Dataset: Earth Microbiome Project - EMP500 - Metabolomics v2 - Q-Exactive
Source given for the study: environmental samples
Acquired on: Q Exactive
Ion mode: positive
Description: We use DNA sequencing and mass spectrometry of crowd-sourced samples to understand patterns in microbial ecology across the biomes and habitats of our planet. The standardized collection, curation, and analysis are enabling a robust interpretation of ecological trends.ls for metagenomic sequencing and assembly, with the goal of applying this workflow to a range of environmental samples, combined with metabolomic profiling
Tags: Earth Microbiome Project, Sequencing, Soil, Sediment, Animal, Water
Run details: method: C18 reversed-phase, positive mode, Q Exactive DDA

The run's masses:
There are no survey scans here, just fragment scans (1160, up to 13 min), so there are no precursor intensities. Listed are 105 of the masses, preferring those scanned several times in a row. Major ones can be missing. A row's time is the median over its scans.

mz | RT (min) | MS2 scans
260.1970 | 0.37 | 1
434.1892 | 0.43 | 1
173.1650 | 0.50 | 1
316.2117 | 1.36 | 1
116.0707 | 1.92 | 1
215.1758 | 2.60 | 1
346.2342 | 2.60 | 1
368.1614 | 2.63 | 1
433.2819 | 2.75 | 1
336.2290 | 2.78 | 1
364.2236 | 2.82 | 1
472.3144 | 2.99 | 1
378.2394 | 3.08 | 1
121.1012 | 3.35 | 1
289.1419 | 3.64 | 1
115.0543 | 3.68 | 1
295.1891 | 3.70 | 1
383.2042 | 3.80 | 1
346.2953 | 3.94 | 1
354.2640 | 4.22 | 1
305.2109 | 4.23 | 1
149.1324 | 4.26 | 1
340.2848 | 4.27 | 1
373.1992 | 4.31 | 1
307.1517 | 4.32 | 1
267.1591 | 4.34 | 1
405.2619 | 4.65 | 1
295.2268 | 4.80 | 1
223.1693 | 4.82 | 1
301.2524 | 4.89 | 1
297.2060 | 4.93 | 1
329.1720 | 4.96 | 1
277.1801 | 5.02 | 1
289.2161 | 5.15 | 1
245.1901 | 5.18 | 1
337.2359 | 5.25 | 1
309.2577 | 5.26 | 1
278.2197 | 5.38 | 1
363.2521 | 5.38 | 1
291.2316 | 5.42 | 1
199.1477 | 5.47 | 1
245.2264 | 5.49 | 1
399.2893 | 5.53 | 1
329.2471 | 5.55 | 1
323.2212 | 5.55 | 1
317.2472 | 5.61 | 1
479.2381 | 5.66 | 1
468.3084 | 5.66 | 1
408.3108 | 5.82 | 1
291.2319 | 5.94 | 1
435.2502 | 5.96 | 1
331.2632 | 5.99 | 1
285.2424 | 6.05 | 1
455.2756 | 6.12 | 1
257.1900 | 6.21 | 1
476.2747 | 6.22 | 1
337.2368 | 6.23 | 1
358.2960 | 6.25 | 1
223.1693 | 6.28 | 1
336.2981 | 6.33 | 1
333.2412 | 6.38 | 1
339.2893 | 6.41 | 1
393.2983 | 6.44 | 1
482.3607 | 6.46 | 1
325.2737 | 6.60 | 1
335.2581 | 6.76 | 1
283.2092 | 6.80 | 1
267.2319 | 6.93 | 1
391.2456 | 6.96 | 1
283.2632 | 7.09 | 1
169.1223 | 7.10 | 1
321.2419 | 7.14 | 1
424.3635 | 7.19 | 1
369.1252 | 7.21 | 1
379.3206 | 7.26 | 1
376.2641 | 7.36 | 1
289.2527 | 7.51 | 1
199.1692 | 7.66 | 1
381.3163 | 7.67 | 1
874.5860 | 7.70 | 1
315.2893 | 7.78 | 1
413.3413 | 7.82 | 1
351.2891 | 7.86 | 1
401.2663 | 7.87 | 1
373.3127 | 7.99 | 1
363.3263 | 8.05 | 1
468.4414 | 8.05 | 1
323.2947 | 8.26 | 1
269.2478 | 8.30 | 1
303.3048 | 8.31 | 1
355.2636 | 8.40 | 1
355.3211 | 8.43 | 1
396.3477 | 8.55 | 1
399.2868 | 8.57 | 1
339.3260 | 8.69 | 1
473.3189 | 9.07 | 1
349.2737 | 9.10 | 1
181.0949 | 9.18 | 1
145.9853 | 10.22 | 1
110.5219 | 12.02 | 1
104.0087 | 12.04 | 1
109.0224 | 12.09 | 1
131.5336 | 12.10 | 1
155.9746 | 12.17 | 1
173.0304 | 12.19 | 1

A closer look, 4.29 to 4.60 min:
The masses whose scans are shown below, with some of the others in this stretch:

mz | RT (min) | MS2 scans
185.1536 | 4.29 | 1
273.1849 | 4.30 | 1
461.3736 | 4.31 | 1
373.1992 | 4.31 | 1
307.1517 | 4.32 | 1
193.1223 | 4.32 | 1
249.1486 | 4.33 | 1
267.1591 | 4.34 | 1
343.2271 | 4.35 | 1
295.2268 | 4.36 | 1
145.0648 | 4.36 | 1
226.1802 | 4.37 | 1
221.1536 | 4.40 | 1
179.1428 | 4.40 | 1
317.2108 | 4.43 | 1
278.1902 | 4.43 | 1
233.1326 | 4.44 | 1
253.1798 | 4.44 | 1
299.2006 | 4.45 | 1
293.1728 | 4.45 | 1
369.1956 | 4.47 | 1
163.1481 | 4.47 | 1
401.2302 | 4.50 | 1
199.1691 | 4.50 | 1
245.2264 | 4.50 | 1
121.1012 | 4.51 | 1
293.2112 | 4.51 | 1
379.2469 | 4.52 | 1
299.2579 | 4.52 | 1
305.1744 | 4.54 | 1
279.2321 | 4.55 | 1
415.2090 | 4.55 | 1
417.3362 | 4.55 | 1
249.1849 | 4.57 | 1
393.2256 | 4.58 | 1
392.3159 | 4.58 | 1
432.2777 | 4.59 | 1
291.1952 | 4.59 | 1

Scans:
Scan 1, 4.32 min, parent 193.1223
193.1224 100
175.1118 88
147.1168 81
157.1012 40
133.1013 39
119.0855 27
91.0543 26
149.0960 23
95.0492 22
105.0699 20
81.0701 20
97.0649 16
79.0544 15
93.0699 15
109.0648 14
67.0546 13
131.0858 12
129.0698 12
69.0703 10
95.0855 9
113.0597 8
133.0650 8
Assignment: The ion is C12H17O2+.
Peaks: 193.1224 C12H17O2+ precursor; 175.1118 C12H15O+ (H2O lost); 157.1012 C12H13+ (2 H2O lost); 149.0960 C10H13O+ (C2H4O lost); 133.0650 C9H9O+ (C3H8O lost); 129.0698 C10H9+; 119.0855 C9H11+ (C3H6O2 lost); 113.0597 C6H9O2+ (C6H8 lost); 109.0648 C7H9O+ (C5H8O lost); 105.0699 C8H9+ (C4H8O2 lost); 97.0649 C6H9O+ (C6H8O lost); 95.0855 C7H11+ (C5H6O2 lost); 95.0492 C6H7O+ (C6H10O lost); 93.0699 C7H9+; 91.0543 C7H7+; 81.0701 C6H9+; 79.0544 C6H7+; 69.0703 C5H9+; 67.0546 C5H7+

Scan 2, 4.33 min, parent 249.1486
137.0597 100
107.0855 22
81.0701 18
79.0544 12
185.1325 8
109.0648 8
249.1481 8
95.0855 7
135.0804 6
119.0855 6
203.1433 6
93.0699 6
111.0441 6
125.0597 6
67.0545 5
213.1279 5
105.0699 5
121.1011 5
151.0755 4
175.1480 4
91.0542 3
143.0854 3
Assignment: Ion C15H21O3+, likely [M+H]+ of C15H20O3; structure open.
Peaks: 249.1481 C15H21O3+ precursor; 213.1279 C15H17O+ (2 H2O lost); 203.1433 C14H19O+ (CH2O2 lost); 185.1325 C14H17+ (CH2O2 + H2O lost); 175.1480 C13H19+ (C2H2O3 lost); 151.0755 C9H11O2+ (C6H10O lost); 137.0597 C8H9O2+; 135.0804 C9H11O+; 125.0597 C7H9O2+; 119.0855 C9H11+; 111.0441 C6H7O2+; 109.0648 C7H9O+; 107.0855 C8H11+; 105.0699 C8H9+; 95.0855 C7H11+; 93.0699 C7H9+; 81.0701 C6H9+; 79.0544 C6H7+; 67.0545 C5H7+

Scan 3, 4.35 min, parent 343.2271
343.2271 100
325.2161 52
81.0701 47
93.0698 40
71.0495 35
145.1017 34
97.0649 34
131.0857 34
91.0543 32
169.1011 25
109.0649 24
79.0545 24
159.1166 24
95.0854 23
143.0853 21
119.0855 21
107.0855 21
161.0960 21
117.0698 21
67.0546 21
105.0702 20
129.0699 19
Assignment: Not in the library, but it fragments like Medrysone (CC(=O)C1CCC2C3CC(C)C4=CC(=O)CCC4(C)C3C(O)CC12C) offset by -2.0157 = -H2. Ion C22H31O3+, neutral C22H30O3. The link is tentative.
Peaks: 343.2271 C22H31O3+ precursor; 325.2161 C22H29O2+ (H2O lost); 169.1011 C13H13+; 161.0960 C11H13O+; 143.0853 C11H11+; 129.0699 C10H9+; 119.0855 C9H11+; 117.0698 C9H9+; 109.0649 C7H9O+; 107.0855 C8H11+; 105.0702 C8H9+; 97.0649 C6H9O+; 95.0854 C7H11+; 93.0698 C7H9+; 91.0543 C7H7+; 81.0701 C6H9+; 79.0545 C6H7+; 71.0495 C4H7O+; 67.0546 C5H7+

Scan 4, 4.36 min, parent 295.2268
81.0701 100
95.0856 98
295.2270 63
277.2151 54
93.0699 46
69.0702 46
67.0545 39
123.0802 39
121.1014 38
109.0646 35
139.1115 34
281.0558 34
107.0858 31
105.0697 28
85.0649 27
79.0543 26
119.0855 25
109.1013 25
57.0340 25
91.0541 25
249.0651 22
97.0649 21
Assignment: The ion is C18H31O3+.
Peaks: 295.2270 C18H31O3+ precursor; 139.1115 C9H15O+; 123.0802 C8H11O+; 119.0855 C9H11+; 109.1013 C8H13+; 109.0646 C7H9O+; 107.0858 C8H11+; 105.0697 C8H9+; 97.0649 C6H9O+; 95.0856 C7H11+; 93.0699 C7H9+; 91.0541 C7H7+; 85.0649 C5H9O+; 81.0701 C6H9+; 79.0543 C6H7+; 69.0702 C5H9+; 67.0545 C5H7+; 57.0340 C3H5O+

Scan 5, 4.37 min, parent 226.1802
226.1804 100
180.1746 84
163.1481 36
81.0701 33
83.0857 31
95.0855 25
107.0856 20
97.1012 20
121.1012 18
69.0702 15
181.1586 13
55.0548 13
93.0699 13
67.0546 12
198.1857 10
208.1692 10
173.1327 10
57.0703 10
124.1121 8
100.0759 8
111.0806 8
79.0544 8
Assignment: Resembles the [M+H-H2O]+ spectrum of FA 13:1;O2 (m/z 227.1642); the precursor differs by +HN -O. That gives C13H24NO2+. Probably O replaced by NH (such as acid to amide); the site is not known. The scaffold is a hypothesis.
Peaks: 226.1804 C13H24NO2+ precursor; 181.1586 C12H21O+ (CH3NO lost); 180.1746 C12H22N+ (CH2O2 lost); 163.1481 C12H19+ (CH5NO2 lost); 124.1121 C8H14N+; 111.0806 C7H11O+; 107.0856 C8H11+; 100.0759 C5H10NO+; 97.1012 C7H13+; 95.0855 C7H11+; 93.0699 C7H9+; 83.0857 C6H11+; 81.0701 C6H9+; 79.0544 C6H7+; 69.0702 C5H9+; 67.0546 C5H7+; 57.0703 C4H9+; 55.0548 C4H7+

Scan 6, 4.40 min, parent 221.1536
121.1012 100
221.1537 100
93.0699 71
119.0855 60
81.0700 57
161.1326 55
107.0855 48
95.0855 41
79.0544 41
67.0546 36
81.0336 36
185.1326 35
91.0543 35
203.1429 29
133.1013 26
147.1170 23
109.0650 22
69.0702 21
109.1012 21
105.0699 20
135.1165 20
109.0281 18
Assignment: The ion is C14H21O2+.
Peaks: 221.1537 C14H21O2+ precursor; 203.1429 C14H19O+ (H2O lost); 185.1326 C14H17+ (2 H2O lost); 161.1326 C12H17+ (C2H4O2 lost); 119.0855 C9H11+; 109.1012 C8H13+; 109.0650 C7H9O+; 109.0281 C6H5O2+; 107.0855 C8H11+; 105.0699 C8H9+; 95.0855 C7H11+; 93.0699 C7H9+; 91.0543 C7H7+; 81.0700 C6H9+; 81.0336 C5H5O+; 79.0544 C6H7+; 69.0702 C5H9+; 67.0546 C5H7+

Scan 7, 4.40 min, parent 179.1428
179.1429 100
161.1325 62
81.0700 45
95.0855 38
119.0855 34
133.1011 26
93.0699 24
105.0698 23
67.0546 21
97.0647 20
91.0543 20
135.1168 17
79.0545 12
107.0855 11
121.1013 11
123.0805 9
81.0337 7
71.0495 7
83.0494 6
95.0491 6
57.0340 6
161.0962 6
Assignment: Level 3: related to the [M+H-2H2O]+ ion of 12-Hydroxy lauric acid, O=C(O)CCCCCCCCCCCO, with -H2 (-2.0157 Da). That gives C12H19O+. The scaffold is a hypothesis.
Peaks: 179.1429 C12H19O+ precursor; 161.1325 C12H17+ (H2O lost); 123.0805 C8H11O+ (C4H8 lost); 119.0855 C9H11+ (C3H8O lost); 107.0855 C8H11+ (C4H8O lost); 105.0698 C8H9+ (C4H10O lost); 97.0647 C6H9O+ (C6H10 lost); 95.0855 C7H11+ (C5H8O lost); 95.0491 C6H7O+ (C6H12 lost); 93.0699 C7H9+ (C5H10O lost); 91.0543 C7H7+ (C5H12O lost); 83.0494 C5H7O+ (C7H12 lost); 81.0700 C6H9+ (C6H10O lost); 81.0337 C5H5O+ (C7H14 lost); 79.0545 C6H7+; 71.0495 C4H7O+; 67.0546 C5H7+; 57.0340 C3H5O+

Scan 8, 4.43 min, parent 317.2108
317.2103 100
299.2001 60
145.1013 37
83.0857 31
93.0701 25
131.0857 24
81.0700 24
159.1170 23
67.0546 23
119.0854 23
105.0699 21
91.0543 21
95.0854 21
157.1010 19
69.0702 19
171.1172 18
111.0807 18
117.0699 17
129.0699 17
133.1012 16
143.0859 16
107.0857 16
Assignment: The ion is C20H29O3+.
Peaks: 317.2103 C20H29O3+ precursor; 299.2001 C20H27O2+ (H2O lost); 171.1172 C13H15+; 157.1010 C12H13+; 143.0859 C11H11+; 129.0699 C10H9+; 119.0854 C9H11+; 117.0699 C9H9+; 111.0807 C7H11O+; 107.0857 C8H11+; 105.0699 C8H9+; 95.0854 C7H11+; 93.0701 C7H9+; 91.0543 C7H7+; 83.0857 C6H11+; 81.0700 C6H9+; 69.0702 C5H9+; 67.0546 C5H7+

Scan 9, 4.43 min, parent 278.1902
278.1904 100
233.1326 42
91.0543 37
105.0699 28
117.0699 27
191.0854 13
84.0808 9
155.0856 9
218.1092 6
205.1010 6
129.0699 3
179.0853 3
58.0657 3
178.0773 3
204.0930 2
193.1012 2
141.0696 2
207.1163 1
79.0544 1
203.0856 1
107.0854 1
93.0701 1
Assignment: Neutral formula C20H23N ([M+H]+); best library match Amitriptyline, SMILES CN(C)CCC=C1c2ccccc2CCc2ccccc21. (Benzenoids / Dibenzocycloheptenes).
Peaks: 278.1904 C20H24N+ precursor; 233.1326 C18H17+ (C2H7N lost); 218.1092 C17H14+•; 207.1163 C16H15+ (*C=C1c2ccccc2CCc2ccccc21); 205.1010 C16H13+ (*C=C1c2ccccc2CCc2ccccc21); 193.1012 C15H13+ (C5H11N lost); 191.0854 C15H11+ (C5H13N lost); 179.0853 C14H11+ (C6H13N lost); 155.0856 C12H11+; 141.0696 C11H9+; 129.0699 C10H9+; 117.0699 C9H9+; 105.0699 C8H9+; 91.0543 C7H7+ benzyl/tropylium; 84.0808 C5H10N+; 58.0657 C3H8N+ dimethyliminium

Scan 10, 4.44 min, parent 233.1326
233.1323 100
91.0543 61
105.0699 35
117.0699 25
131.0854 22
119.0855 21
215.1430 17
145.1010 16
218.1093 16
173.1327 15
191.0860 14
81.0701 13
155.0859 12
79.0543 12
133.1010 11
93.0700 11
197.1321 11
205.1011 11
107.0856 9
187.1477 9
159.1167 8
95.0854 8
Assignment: The ion is C18H17+.
Peaks: 233.1323 C18H17+ precursor; 218.1093 C17H14+•; 205.1011 C16H13+ (C2H4 lost); 191.0860 C15H11+ (C3H6 lost); 155.0859 C12H11+ (C6H6 lost); 119.0855 C9H11+; 117.0699 C9H9+; 107.0856 C8H11+; 105.0699 C8H9+; 95.0854 C7H11+; 93.0700 C7H9+; 91.0543 C7H7+; 81.0701 C6H9+; 79.0543 C6H7+

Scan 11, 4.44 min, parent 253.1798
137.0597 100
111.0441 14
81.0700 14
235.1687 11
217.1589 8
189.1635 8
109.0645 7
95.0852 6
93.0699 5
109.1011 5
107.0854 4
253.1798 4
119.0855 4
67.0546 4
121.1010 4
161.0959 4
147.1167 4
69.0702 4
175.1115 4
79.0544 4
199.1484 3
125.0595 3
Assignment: Ion C15H25O3+, likely [M+H]+ of C15H24O3; structure open.
Peaks: 253.1798 C15H25O3+ precursor; 235.1687 C15H23O2+ (H2O lost); 217.1589 C15H21O+ (2 H2O lost); 189.1635 C14H21+ (CH2O2 + H2O lost); 175.1115 C12H15O+; 137.0597 C8H9O2+; 119.0855 C9H11+; 111.0441 C6H7O2+; 109.1011 C8H13+; 109.0645 C7H9O+; 107.0854 C8H11+; 95.0852 C7H11+; 93.0699 C7H9+; 81.0700 C6H9+; 69.0702 C5H9+; 67.0546 C5H7+

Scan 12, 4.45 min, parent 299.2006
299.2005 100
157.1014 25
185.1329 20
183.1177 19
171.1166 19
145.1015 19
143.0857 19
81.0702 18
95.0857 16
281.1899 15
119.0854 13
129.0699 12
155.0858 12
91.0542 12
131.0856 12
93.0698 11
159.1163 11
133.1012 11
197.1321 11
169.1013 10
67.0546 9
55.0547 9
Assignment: The ion is C20H27O2+.
Peaks: 299.2005 C20H27O2+ precursor; 281.1899 C20H25O+ (H2O lost); 197.1321 C15H17+; 185.1329 C14H17+; 183.1177 C14H15+; 171.1166 C13H15+; 169.1013 C13H13+; 157.1014 C12H13+; 155.0858 C12H11+; 143.0857 C11H11+; 129.0699 C10H9+; 119.0854 C9H11+; 95.0857 C7H11+; 93.0698 C7H9+; 91.0542 C7H7+; 81.0702 C6H9+; 67.0546 C5H7+; 55.0547 C4H7+

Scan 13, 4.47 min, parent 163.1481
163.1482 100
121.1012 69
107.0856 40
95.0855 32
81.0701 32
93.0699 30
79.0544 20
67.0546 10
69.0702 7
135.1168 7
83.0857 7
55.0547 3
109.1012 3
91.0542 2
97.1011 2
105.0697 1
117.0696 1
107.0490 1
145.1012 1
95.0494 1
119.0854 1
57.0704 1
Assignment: The ion is C12H19+.
Peaks: 163.1482 C12H19+ precursor; 107.0856 C8H11+ (C4H8 lost); 95.0855 C7H11+ (C5H8 lost); 93.0699 C7H9+ (C5H10 lost); 83.0857 C6H11+ (C6H8 lost); 81.0701 C6H9+ (C6H10 lost); 79.0544 C6H7+ (C6H12 lost); 69.0702 C5H9+ (C7H10 lost); 67.0546 C5H7+ (C7H12 lost); 55.0547 C4H7+

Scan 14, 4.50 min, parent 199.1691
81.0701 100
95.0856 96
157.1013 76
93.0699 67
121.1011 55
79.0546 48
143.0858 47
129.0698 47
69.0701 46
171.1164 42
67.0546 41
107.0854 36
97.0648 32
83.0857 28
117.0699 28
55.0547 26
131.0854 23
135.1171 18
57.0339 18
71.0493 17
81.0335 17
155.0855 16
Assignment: The ion is C12H23O2+.
Peaks: 107.0854 C8H11+; 97.0648 C6H9O+; 95.0856 C7H11+; 93.0699 C7H9+; 83.0857 C6H11+; 81.0701 C6H9+; 81.0335 C5H5O+; 79.0546 C6H7+; 71.0493 C4H7O+; 69.0701 C5H9+; 67.0546 C5H7+; 57.0339 C3H5O+; 55.0547 C4H7+

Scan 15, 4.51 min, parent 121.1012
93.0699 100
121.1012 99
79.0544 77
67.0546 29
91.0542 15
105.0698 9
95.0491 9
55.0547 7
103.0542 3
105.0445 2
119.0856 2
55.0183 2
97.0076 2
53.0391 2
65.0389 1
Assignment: The ion is C9H13+.
Peaks: 105.0698 C8H9+ (CH4 lost); 93.0699 C7H9+ (C2H4 lost); 91.0542 C7H7+ (C2H6 lost); 79.0544 C6H7+ (C3H6 lost); 67.0546 C5H7+ (C4H6 lost); 55.0547 C4H7+ (C5H6 lost)

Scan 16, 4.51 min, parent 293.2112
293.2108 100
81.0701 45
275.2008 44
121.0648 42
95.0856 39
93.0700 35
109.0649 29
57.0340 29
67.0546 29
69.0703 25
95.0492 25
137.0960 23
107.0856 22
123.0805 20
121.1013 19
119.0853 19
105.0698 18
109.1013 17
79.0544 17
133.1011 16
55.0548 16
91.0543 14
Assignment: The ion is C18H29O3+.
Peaks: 293.2108 C18H29O3+ precursor; 275.2008 C18H27O2+ (H2O lost); 137.0960 C9H13O+; 123.0805 C8H11O+; 121.0648 C8H9O+; 119.0853 C9H11+; 109.1013 C8H13+; 109.0649 C7H9O+; 107.0856 C8H11+; 105.0698 C8H9+; 95.0856 C7H11+; 95.0492 C6H7O+; 93.0700 C7H9+; 91.0543 C7H7+; 81.0701 C6H9+; 79.0544 C6H7+; 69.0703 C5H9+; 67.0546 C5H7+; 57.0340 C3H5O+; 55.0548 C4H7+

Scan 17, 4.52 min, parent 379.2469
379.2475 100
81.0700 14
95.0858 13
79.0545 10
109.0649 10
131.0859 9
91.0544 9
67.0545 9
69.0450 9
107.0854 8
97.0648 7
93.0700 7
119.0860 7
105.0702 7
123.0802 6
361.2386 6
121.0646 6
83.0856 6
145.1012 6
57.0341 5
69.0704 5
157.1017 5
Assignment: Ion C22H35O5+, likely [M+H]+ of C22H34O5; structure open. Class: Fatty Acyls.
Peaks: 379.2475 C22H35O5+ precursor; 157.1017 C12H13+; 123.0802 C8H11O+; 121.0646 C8H9O+; 119.0860 C9H11+; 109.0649 C7H9O+; 107.0854 C8H11+; 105.0702 C8H9+; 97.0648 C6H9O+; 95.0858 C7H11+; 93.0700 C7H9+; 91.0544 C7H7+; 83.0856 C6H11+; 81.0700 C6H9+; 79.0545 C6H7+; 69.0704 C5H9+; 67.0545 C5H7+; 57.0341 C3H5O+

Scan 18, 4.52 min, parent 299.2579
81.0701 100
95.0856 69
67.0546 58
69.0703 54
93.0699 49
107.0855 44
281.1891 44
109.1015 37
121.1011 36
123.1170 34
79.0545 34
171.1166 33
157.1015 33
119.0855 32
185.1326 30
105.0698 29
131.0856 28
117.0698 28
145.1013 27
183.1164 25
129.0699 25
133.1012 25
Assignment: The ion is C18H35O3+.
Peaks: 119.0855 C9H11+; 117.0698 C9H9+; 109.1015 C8H13+; 107.0855 C8H11+; 105.0698 C8H9+; 95.0856 C7H11+; 93.0699 C7H9+; 81.0701 C6H9+; 79.0545 C6H7+; 69.0703 C5H9+; 67.0546 C5H7+

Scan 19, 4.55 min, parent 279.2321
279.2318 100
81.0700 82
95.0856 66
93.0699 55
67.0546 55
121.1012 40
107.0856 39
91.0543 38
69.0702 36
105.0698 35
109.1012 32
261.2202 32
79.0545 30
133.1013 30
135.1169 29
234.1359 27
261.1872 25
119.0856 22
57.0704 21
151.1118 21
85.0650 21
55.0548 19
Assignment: The ion is best explained as C18H31O2+.
Peaks: 279.2318 C18H31O2+ precursor; 151.1118 C10H15O+; 119.0856 C9H11+; 109.1012 C8H13+; 107.0856 C8H11+; 105.0698 C8H9+; 95.0856 C7H11+; 93.0699 C7H9+; 91.0543 C7H7+; 85.0650 C5H9O+; 81.0700 C6H9+; 79.0545 C6H7+; 69.0702 C5H9+; 67.0546 C5H7+; 57.0704 C4H9+; 55.0548 C4H7+

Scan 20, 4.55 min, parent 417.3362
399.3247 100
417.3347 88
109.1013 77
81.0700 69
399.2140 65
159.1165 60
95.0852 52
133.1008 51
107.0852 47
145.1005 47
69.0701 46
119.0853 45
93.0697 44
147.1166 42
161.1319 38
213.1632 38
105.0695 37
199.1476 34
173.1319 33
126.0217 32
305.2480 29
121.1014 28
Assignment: The ion is C27H45O3+. Class: Steroids and steroid derivatives.
Peaks: 417.3347 C27H45O3+ precursor; 399.3247 C27H43O2+ (H2O lost); 305.2480 C20H33O2+; 213.1632 C16H21+; 199.1476 C15H19+; 173.1319 C13H17+; 161.1319 C12H17+; 119.0853 C9H11+; 109.1013 C8H13+; 107.0852 C8H11+; 105.0695 C8H9+; 95.0852 C7H11+; 93.0697 C7H9+; 81.0700 C6H9+; 69.0701 C5H9+

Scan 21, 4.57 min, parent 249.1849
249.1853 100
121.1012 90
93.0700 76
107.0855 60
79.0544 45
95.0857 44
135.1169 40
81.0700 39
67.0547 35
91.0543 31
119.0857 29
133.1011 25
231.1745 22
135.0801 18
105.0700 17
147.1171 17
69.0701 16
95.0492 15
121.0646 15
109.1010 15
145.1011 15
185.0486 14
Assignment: The ion is C16H25O2+.
Peaks: 249.1853 C16H25O2+ precursor; 231.1745 C16H23O+ (H2O lost); 135.0801 C9H11O+; 121.0646 C8H9O+; 119.0857 C9H11+; 109.1010 C8H13+; 107.0855 C8H11+; 105.0700 C8H9+; 95.0857 C7H11+; 95.0492 C6H7O+; 93.0700 C7H9+; 91.0543 C7H7+; 81.0700 C6H9+; 79.0544 C6H7+; 69.0701 C5H9+; 67.0547 C5H7+

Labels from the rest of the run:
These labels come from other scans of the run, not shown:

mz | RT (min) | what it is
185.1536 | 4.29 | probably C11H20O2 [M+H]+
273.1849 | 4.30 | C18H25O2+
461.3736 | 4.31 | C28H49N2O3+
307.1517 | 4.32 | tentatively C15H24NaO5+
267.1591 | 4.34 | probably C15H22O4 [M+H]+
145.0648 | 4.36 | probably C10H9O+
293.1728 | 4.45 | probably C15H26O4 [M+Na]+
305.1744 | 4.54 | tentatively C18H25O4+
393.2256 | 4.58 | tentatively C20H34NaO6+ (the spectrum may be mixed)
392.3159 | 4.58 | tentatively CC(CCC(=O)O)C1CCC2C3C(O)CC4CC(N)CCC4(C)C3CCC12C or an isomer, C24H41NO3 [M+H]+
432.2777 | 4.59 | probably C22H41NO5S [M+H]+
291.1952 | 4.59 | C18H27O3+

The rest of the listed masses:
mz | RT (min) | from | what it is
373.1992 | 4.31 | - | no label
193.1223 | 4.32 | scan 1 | C12H17O2+
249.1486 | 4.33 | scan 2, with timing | probably [M+H-H2O]+ of the molecule that gives 267.1591 (C15H22O4)
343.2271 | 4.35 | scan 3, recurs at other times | C22H31O3+ (perhaps background, or a peak's tail)
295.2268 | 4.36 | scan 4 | C18H31O3+
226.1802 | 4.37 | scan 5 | C13H24NO2+
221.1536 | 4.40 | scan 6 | C14H21O2+
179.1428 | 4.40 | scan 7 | C12H19O+
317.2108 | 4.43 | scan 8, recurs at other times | C20H29O3+ (perhaps background, or a peak's tail)
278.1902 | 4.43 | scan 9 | putatively Amitriptyline, C20H23N [M+H]+
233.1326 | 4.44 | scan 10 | C18H17+
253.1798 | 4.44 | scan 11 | probably C15H24O3 [M+H]+
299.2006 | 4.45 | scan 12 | C20H27O2+
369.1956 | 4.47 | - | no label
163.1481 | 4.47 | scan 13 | C12H19+
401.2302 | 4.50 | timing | probably [M+Na]+ of the molecule that gives 379.2469 (C22H34O5)
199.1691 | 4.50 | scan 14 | C12H23O2+
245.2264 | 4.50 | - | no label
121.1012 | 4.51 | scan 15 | C9H13+
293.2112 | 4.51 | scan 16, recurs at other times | C18H29O3+ (perhaps background, or a peak's tail)
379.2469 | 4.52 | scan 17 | probably C22H34O5 [M+H]+
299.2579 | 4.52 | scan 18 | C18H35O3+
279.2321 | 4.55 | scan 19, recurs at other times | C18H31O2+ (perhaps background, or a peak's tail)
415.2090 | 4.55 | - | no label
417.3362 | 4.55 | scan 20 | C27H45O3+
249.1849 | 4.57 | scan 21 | C16H25O2+

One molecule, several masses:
- At 4.34 min, 2 masses probably come from one molecule, C15H22O4: 267.1591 [M+H]+ and 249.1486 [M+H-H2O]+.
- At 4.52 min, 2 masses probably come from one molecule, C22H34O5: 379.2469 [M+H]+ and 401.2302 [M+Na]+.